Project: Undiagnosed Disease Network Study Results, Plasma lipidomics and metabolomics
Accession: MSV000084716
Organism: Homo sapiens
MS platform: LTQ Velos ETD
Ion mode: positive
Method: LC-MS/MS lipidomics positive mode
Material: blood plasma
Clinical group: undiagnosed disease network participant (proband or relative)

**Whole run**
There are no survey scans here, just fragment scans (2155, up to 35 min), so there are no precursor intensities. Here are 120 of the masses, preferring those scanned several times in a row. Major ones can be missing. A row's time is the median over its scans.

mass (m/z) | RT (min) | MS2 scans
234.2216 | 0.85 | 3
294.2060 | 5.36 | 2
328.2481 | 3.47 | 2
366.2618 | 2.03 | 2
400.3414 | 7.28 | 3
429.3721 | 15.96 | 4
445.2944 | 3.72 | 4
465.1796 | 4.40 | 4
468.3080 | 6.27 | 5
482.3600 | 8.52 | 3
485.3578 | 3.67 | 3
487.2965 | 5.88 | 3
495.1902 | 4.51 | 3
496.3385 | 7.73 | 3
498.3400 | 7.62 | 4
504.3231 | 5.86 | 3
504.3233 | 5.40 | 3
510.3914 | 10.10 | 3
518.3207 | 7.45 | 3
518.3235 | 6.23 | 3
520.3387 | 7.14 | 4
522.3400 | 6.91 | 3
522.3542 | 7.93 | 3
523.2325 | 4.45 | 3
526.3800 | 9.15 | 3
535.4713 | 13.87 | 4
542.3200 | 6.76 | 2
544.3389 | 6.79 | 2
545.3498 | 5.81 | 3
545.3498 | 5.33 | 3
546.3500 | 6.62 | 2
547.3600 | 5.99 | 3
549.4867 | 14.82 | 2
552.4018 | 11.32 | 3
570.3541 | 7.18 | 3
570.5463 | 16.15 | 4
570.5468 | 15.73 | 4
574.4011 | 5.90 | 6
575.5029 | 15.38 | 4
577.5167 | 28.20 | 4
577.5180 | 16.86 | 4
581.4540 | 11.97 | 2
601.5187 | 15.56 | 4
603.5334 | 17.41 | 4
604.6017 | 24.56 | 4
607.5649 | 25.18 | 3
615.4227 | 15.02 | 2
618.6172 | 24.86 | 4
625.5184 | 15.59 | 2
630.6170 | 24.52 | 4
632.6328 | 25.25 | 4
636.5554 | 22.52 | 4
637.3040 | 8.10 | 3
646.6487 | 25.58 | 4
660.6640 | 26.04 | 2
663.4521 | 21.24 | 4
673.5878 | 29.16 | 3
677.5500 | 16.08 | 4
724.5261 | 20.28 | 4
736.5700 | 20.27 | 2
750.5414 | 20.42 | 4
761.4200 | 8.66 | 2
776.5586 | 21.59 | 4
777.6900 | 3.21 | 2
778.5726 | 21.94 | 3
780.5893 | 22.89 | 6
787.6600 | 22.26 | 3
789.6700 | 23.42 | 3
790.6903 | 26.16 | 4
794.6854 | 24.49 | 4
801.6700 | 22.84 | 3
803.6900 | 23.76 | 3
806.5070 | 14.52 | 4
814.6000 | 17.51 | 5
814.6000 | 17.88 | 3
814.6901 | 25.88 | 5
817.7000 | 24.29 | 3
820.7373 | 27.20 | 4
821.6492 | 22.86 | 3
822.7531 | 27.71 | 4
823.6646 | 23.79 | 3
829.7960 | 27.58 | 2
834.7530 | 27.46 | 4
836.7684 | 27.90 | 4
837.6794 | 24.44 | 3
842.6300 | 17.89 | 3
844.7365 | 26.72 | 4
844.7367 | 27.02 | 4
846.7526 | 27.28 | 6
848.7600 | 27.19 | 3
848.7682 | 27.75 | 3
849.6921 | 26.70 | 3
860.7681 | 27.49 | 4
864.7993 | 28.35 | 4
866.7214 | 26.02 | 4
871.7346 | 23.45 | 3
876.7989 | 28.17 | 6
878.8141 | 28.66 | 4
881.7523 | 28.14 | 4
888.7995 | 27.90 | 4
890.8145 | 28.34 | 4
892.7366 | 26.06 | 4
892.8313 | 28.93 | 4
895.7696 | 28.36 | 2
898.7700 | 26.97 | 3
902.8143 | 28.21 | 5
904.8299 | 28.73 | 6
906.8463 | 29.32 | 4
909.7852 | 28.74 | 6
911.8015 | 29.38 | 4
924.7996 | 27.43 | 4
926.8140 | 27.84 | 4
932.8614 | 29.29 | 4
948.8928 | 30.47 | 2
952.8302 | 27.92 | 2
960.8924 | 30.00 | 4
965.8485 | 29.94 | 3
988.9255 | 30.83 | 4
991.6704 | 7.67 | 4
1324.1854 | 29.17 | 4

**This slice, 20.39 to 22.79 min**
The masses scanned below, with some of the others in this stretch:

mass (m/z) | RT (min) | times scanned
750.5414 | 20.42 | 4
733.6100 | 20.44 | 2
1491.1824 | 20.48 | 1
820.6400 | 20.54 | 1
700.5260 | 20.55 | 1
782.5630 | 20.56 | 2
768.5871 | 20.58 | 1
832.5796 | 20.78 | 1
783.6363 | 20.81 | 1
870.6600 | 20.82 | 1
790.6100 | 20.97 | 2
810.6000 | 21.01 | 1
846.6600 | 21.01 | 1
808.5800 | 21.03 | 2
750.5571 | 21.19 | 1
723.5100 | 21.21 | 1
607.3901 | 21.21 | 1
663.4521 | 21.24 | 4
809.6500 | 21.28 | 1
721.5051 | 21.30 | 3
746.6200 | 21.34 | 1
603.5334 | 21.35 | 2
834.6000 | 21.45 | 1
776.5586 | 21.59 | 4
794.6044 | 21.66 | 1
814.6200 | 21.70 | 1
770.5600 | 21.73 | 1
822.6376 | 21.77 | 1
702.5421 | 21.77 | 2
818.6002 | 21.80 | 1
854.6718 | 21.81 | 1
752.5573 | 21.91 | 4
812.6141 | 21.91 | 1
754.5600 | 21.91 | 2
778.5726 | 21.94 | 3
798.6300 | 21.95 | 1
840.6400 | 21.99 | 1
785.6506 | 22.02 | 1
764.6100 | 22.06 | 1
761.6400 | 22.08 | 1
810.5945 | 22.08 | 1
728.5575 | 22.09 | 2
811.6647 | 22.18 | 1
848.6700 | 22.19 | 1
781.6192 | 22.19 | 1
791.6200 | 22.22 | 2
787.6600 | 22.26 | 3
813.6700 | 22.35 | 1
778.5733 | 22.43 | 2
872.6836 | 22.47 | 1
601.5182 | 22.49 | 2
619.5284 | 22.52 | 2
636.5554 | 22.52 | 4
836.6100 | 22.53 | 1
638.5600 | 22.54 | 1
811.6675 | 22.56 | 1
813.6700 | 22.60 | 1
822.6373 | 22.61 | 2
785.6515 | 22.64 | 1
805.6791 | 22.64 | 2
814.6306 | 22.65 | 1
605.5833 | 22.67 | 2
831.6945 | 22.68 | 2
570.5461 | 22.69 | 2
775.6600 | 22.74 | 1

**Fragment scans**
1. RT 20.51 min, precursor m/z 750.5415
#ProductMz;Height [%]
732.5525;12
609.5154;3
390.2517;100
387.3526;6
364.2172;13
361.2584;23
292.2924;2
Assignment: Tentative composition C43H77NO7P+. (p = 0.71)

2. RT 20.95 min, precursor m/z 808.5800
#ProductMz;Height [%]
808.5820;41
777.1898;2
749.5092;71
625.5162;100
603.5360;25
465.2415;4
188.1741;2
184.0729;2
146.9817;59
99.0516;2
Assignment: Tentative composition C44H84NNaO8P+. (p = 0.64). Likely class: Glycerophospholipids.
Annotated peaks: 146.9817 = C2H5NaO4P+ | 603.5360 = C39H71O4+ | 749.5092 = C41H75NaO8P+ loss of C3H9N | 808.5820 = C44H84NNaO8P+ (precursor)

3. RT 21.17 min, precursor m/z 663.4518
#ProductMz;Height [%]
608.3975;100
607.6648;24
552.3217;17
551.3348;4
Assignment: Tentative composition C42H64O4P+. (p = 0.63).
Annotated peaks: 608.3975 = C38H57O4P+•
Structure candidates for C42H63O4P [M+H]+, most likely first: Tris(2,4-di-tert-butylphenyl)phosphate, CC(C)(C)c1ccc(OP(=O)(Oc2ccc(C(C)(C)C)cc2C(C)(C)C)Oc2ccc(C(C)(C)C)cc2C(C)(C)C)c(C(C)(C)C)c1 0.35 | not listed 0.65

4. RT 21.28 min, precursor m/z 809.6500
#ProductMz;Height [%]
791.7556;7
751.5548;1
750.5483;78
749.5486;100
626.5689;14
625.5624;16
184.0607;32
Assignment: Tentative composition C47H90N2O6P+. A better scan would help confirm this. Some main peaks are unassigned, so the spectrum may be mixed.

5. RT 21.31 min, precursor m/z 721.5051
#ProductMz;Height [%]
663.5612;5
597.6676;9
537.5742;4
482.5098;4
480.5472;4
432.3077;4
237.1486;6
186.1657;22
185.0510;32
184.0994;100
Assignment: Tentative composition C38H73O12+. A better scan would help confirm this. Some main peaks are unassigned, so the spectrum may be mixed.

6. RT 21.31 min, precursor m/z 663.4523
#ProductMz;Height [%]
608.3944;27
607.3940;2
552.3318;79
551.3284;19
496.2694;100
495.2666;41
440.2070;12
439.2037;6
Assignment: [M+H]+ of C42H63O4P, probably Tris(2,4-di-tert-butylphenyl)phosphate, CC(C)(C)c1ccc(OP(=O)(Oc2ccc(C(C)(C)C)cc2C(C)(C)C)Oc2ccc(C(C)(C)C)cc2C(C)(C)C)c(C(C)(C)C)c1.

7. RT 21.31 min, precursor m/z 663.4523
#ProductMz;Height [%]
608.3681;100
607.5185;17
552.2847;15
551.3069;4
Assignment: Ion formula C42H64O4P+; adduct and structure open. A better scan would help confirm this. Some main peaks are unassigned, so the spectrum may be mixed.

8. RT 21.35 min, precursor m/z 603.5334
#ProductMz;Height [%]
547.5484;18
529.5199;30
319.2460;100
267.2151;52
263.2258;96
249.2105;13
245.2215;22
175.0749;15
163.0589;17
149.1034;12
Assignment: Tentative composition C39H71O4+. A better scan would help confirm this.

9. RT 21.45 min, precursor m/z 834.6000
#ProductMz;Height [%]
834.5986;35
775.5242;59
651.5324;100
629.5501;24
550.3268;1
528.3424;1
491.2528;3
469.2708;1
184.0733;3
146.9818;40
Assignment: Tentative composition C46H86NNaO8P+. (p = 0.59). Likely class: Glycerophospholipids.
Annotated peaks: 146.9818 = C2H5NaO4P+ | 775.5242 = C43H77NaO8P+ loss of C3H9N | 834.5986 = C46H86NNaO8P+ (precursor)

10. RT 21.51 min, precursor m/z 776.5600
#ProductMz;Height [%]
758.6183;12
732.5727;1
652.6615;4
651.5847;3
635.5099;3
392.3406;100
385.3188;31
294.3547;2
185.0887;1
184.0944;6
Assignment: Ion formula C45H79NO7P+; adduct and structure open. A better scan would help confirm this. (p = 0.97)

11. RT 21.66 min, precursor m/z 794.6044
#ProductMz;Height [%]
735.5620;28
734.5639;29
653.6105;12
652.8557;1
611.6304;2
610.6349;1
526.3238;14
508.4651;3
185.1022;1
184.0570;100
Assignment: Tentative composition C46H85NO7P+.

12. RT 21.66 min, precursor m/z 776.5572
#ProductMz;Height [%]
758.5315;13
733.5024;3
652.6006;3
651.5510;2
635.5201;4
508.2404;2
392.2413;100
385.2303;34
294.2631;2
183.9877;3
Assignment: Tentative composition C45H79NO7P+.

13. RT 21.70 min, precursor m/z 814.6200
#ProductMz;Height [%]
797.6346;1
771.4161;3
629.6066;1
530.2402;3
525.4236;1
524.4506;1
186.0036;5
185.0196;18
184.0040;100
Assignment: Tentative composition C46H87NO8P+. What was isolated is the M+2 isotope of that ion.

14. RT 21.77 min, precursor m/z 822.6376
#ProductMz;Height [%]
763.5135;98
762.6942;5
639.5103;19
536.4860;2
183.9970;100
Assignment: Tentative composition C48H89NO7P+. A better scan would help confirm this. Some main peaks are unassigned, so the spectrum may be mixed.

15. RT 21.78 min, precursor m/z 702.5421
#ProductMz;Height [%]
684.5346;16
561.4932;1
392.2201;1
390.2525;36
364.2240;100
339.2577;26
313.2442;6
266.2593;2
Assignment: Ion formula C39H77NO7P+; adduct and structure open. A better scan would help confirm this. (p = 0.94).
Annotated peaks: 364.2240 = C17H35NO5P+ | 684.5346 = C39H75NO6P+ loss of H2O

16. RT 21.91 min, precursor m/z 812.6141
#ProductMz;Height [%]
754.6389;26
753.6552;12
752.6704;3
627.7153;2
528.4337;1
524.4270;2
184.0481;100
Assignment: Ion formula C46H87NO8P+; adduct and structure open. A better scan would help confirm this.

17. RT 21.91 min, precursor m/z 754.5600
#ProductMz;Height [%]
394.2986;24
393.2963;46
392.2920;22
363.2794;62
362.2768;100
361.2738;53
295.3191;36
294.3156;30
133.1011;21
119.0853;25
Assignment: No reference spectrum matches. No confident formula. Small ions: 133.1011 C10H13+, 119.0853 C9H11+.

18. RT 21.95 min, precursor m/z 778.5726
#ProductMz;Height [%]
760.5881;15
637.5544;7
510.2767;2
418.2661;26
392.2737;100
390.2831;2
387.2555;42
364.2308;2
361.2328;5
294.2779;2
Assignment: Tentative composition C45H81NO7P+. A better scan would help confirm this.

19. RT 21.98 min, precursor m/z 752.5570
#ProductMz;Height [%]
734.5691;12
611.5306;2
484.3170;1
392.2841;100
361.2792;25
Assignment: Ion formula C43H79NO7P+; adduct and structure open. (p = 0.99)

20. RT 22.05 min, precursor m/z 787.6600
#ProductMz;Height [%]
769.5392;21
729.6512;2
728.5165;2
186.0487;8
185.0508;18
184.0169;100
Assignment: Tentative composition C45H90N2O6P+. What was isolated is the M+2 isotope of that ion.

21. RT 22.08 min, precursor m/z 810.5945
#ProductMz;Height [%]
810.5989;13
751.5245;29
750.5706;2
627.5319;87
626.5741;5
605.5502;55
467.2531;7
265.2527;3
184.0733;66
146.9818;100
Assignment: Tentative composition C44H86NNaO8P+. A better scan would help confirm this. (p = 0.87).
Annotated peaks: 146.9818 = C2H5NaO4P+ | 467.2531 = C23H41NaO6P+ | 605.5502 = C39H73O4+ | 751.5245 = C41H77NaO8P+ loss of C3H9N | 810.5989 = C44H86NNaO8P+ (precursor)

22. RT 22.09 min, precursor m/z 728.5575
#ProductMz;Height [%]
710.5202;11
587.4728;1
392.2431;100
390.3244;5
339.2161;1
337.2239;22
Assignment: Tentative composition C41H79NO7P+. A better scan would help confirm this.

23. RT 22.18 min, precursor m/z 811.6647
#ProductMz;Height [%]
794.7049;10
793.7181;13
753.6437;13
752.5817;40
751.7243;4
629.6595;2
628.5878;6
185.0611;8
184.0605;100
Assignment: Tentative composition C47H92N2O6P+. A better scan would help confirm this.

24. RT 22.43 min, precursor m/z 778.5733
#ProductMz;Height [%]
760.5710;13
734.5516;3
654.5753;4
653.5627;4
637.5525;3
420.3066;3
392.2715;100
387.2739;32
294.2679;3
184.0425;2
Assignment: Ion formula C45H81NO7P+; adduct and structure open. A better scan would help confirm this. (p = 0.95)

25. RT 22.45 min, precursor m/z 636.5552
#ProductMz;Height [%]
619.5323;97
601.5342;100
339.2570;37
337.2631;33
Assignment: Tentative composition C39H74NO5+.

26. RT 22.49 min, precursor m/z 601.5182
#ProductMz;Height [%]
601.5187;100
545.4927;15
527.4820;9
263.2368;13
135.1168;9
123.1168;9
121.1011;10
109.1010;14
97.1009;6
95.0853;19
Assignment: Tentative composition C39H69O4+. (p = 0.85).
Annotated peaks: 95.0853 = C7H11+ | 97.1009 = C7H13+ | 109.1010 = C8H13+ | 121.1011 = C9H13+ | 123.1168 = C9H15+ | 135.1168 = C10H15+ | 263.2368 = C18H31O+ | 527.4820 = C36H63O2+ loss of C3H6O2 | 545.4927 = C36H65O3+ loss of C3H4O | 601.5187 = C39H69O4+ (precursor)

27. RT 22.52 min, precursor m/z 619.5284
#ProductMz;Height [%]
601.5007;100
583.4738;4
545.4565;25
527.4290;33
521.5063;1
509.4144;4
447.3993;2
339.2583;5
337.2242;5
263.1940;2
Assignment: Tentative composition C39H71O5+. A better scan would help confirm this. Some main peaks are unassigned, so the spectrum may be mixed.

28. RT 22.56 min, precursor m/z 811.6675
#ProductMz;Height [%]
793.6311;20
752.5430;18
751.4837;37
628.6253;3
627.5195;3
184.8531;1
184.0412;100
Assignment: Tentative composition C47H92N2O6P+. A better scan would help confirm this.

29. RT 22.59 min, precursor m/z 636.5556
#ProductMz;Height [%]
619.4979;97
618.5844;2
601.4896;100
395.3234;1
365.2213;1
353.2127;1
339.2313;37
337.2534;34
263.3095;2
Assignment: Tentative composition C39H74NO5+. Some main peaks are unassigned, so the spectrum may be mixed.

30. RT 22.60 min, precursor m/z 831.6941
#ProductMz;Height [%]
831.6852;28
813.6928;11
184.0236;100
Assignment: Tentative composition C47H96N2O7P+. A better scan would help confirm this.

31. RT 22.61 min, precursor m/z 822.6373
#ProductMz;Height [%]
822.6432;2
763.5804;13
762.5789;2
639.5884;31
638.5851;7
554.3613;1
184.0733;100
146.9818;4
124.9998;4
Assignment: A weak lead: PC O-40:5, C48H88NO7P, [M+H]+. (p = 0.56).
Annotated peaks: 184.0733 = C5H15NO4P+ | 638.5851 = C43H76NO2+ loss of C5H13O5P | 639.5884 = C47H75+ | 822.6432 = C48H89NO7P+ (precursor)

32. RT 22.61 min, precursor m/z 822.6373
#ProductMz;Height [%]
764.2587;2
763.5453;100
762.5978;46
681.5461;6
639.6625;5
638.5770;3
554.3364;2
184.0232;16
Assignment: Tentative composition C48H89NO7P+. A better scan would help confirm this.

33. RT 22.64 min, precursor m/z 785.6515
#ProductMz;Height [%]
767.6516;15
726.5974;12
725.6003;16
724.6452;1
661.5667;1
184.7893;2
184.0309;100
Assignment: C45H90N2O6P+; most likely C45H89N2O6P as [M+H]+. No structure assigned. (p = 0.85)

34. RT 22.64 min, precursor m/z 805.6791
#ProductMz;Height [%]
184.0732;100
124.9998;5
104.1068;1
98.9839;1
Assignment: Tentative composition C45H94N2O7P+. (p = 0.74).
Annotated peaks: 124.9998 = C2H6O4P+ | 184.0732 = C5H15NO4P+

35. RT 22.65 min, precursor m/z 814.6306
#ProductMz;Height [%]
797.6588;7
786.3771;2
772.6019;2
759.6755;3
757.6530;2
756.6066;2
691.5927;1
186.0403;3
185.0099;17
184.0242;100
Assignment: Probably PC 38:2, C46H88NO8P, as [M+H]+. A better scan would help confirm this. (p = 0.80).
Annotated peaks: 184.0242 = C7H6NO5+

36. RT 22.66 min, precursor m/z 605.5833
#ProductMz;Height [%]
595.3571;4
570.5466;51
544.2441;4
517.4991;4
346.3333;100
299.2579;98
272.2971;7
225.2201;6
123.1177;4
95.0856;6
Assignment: Reads as inorganic or metal-containing ion. A better scan would help confirm this. (p = 0.78)

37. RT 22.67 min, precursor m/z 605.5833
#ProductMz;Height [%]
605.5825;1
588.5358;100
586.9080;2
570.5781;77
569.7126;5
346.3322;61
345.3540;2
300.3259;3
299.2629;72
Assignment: Reads as inorganic or metal-containing ion. (p = 0.80)

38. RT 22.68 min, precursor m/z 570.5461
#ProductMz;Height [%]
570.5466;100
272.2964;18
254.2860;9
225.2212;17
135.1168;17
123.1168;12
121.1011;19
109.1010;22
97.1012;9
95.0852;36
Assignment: Tentative composition C35H72NO4+. A better scan would help confirm this. (p = 0.77).
Annotated peaks: 95.0852 = C7H11+ | 97.1012 = C7H13+ | 109.1010 = C8H13+ | 121.1011 = C9H13+ | 123.1168 = C9H15+ | 135.1168 = C10H15+ | 225.2212 = C15H29O+ | 570.5466 = C35H72NO4+ (precursor)

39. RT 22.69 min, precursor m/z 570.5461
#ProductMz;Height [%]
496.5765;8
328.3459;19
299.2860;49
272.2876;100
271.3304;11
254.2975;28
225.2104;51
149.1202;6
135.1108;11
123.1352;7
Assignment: Tentative composition C35H72NO4+. A better scan would help confirm this.

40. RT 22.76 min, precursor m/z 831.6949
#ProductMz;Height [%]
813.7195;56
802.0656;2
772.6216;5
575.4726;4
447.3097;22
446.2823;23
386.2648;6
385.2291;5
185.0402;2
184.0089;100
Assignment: Tentative composition C47H96N2O7P+. A better scan would help confirm this.

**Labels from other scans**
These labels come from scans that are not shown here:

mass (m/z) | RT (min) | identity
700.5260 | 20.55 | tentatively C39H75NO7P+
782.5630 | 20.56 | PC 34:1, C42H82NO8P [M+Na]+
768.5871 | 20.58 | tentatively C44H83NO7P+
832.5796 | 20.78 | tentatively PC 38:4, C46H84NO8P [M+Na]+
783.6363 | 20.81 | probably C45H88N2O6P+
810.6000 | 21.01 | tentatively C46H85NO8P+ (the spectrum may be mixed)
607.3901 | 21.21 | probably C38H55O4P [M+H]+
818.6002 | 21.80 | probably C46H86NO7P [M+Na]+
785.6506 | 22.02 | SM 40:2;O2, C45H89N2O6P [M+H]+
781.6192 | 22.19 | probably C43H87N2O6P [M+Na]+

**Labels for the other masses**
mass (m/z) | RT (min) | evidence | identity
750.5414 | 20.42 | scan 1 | tentatively C43H77NO7P+
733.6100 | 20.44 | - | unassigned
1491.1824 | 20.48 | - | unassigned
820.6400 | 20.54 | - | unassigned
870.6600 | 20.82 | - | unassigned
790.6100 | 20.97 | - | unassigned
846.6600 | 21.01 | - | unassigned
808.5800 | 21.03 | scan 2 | tentatively C44H84NNaO8P+
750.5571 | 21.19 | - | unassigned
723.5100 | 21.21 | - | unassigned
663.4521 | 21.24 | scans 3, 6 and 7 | likely Tris(2,4-di-tert-butylphenyl)phosphate, C42H63O4P [M+H]+, usually a lab contaminant
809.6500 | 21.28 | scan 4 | tentatively C47H90N2O6P+ (the spectrum may be mixed)
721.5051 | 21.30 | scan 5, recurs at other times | tentatively C38H73O12+ (the spectrum may be mixed) (perhaps background, or a peak's tail)
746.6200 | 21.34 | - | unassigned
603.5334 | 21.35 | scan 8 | tentatively C39H71O4+
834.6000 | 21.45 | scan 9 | tentatively C46H86NNaO8P+
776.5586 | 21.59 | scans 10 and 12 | probably C45H79NO7P+
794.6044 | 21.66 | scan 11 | tentatively C46H85NO7P+
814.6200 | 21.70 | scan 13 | perhaps an isotope peak of C46H87NO8P+
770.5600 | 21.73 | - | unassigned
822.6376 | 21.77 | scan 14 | tentatively C48H89NO7P+ (the spectrum may be mixed)
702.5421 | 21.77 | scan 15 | probably C39H77NO7P+
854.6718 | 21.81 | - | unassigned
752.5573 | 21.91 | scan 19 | C43H79NO7P+
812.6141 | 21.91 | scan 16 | probably C46H87NO8P+
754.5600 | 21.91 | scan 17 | unassigned
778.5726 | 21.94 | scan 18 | tentatively C45H81NO7P+
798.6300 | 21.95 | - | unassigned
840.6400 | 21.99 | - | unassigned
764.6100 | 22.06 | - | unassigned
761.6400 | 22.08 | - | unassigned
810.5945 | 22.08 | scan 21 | tentatively C44H86NNaO8P+
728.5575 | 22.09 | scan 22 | tentatively C41H79NO7P+
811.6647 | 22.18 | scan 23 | tentatively C47H92N2O6P+
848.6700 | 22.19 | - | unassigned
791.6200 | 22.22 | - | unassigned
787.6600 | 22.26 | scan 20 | perhaps an isotope peak of C45H90N2O6P+
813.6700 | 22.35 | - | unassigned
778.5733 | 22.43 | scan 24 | probably C45H81NO7P+
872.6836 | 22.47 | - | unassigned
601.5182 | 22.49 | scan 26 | tentatively C39H69O4+
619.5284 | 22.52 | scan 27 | tentatively C39H71O5+ (the spectrum may be mixed)
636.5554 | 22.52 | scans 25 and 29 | tentatively C39H74NO5+
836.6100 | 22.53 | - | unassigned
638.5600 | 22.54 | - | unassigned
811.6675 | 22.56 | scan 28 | tentatively C47H92N2O6P+
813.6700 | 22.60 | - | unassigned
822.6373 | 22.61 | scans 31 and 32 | tentatively PC O-40:5, C48H88NO7P [M+H]+
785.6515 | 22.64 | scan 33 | probably C45H89N2O6P [M+H]+
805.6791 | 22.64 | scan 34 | tentatively C45H94N2O7P+
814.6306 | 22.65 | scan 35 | likely PC 38:2, C46H88NO8P [M+H]+
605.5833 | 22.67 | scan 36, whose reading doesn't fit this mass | unassigned
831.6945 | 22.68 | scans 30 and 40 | tentatively C47H96N2O7P+
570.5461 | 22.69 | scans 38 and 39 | tentatively C35H72NO4+
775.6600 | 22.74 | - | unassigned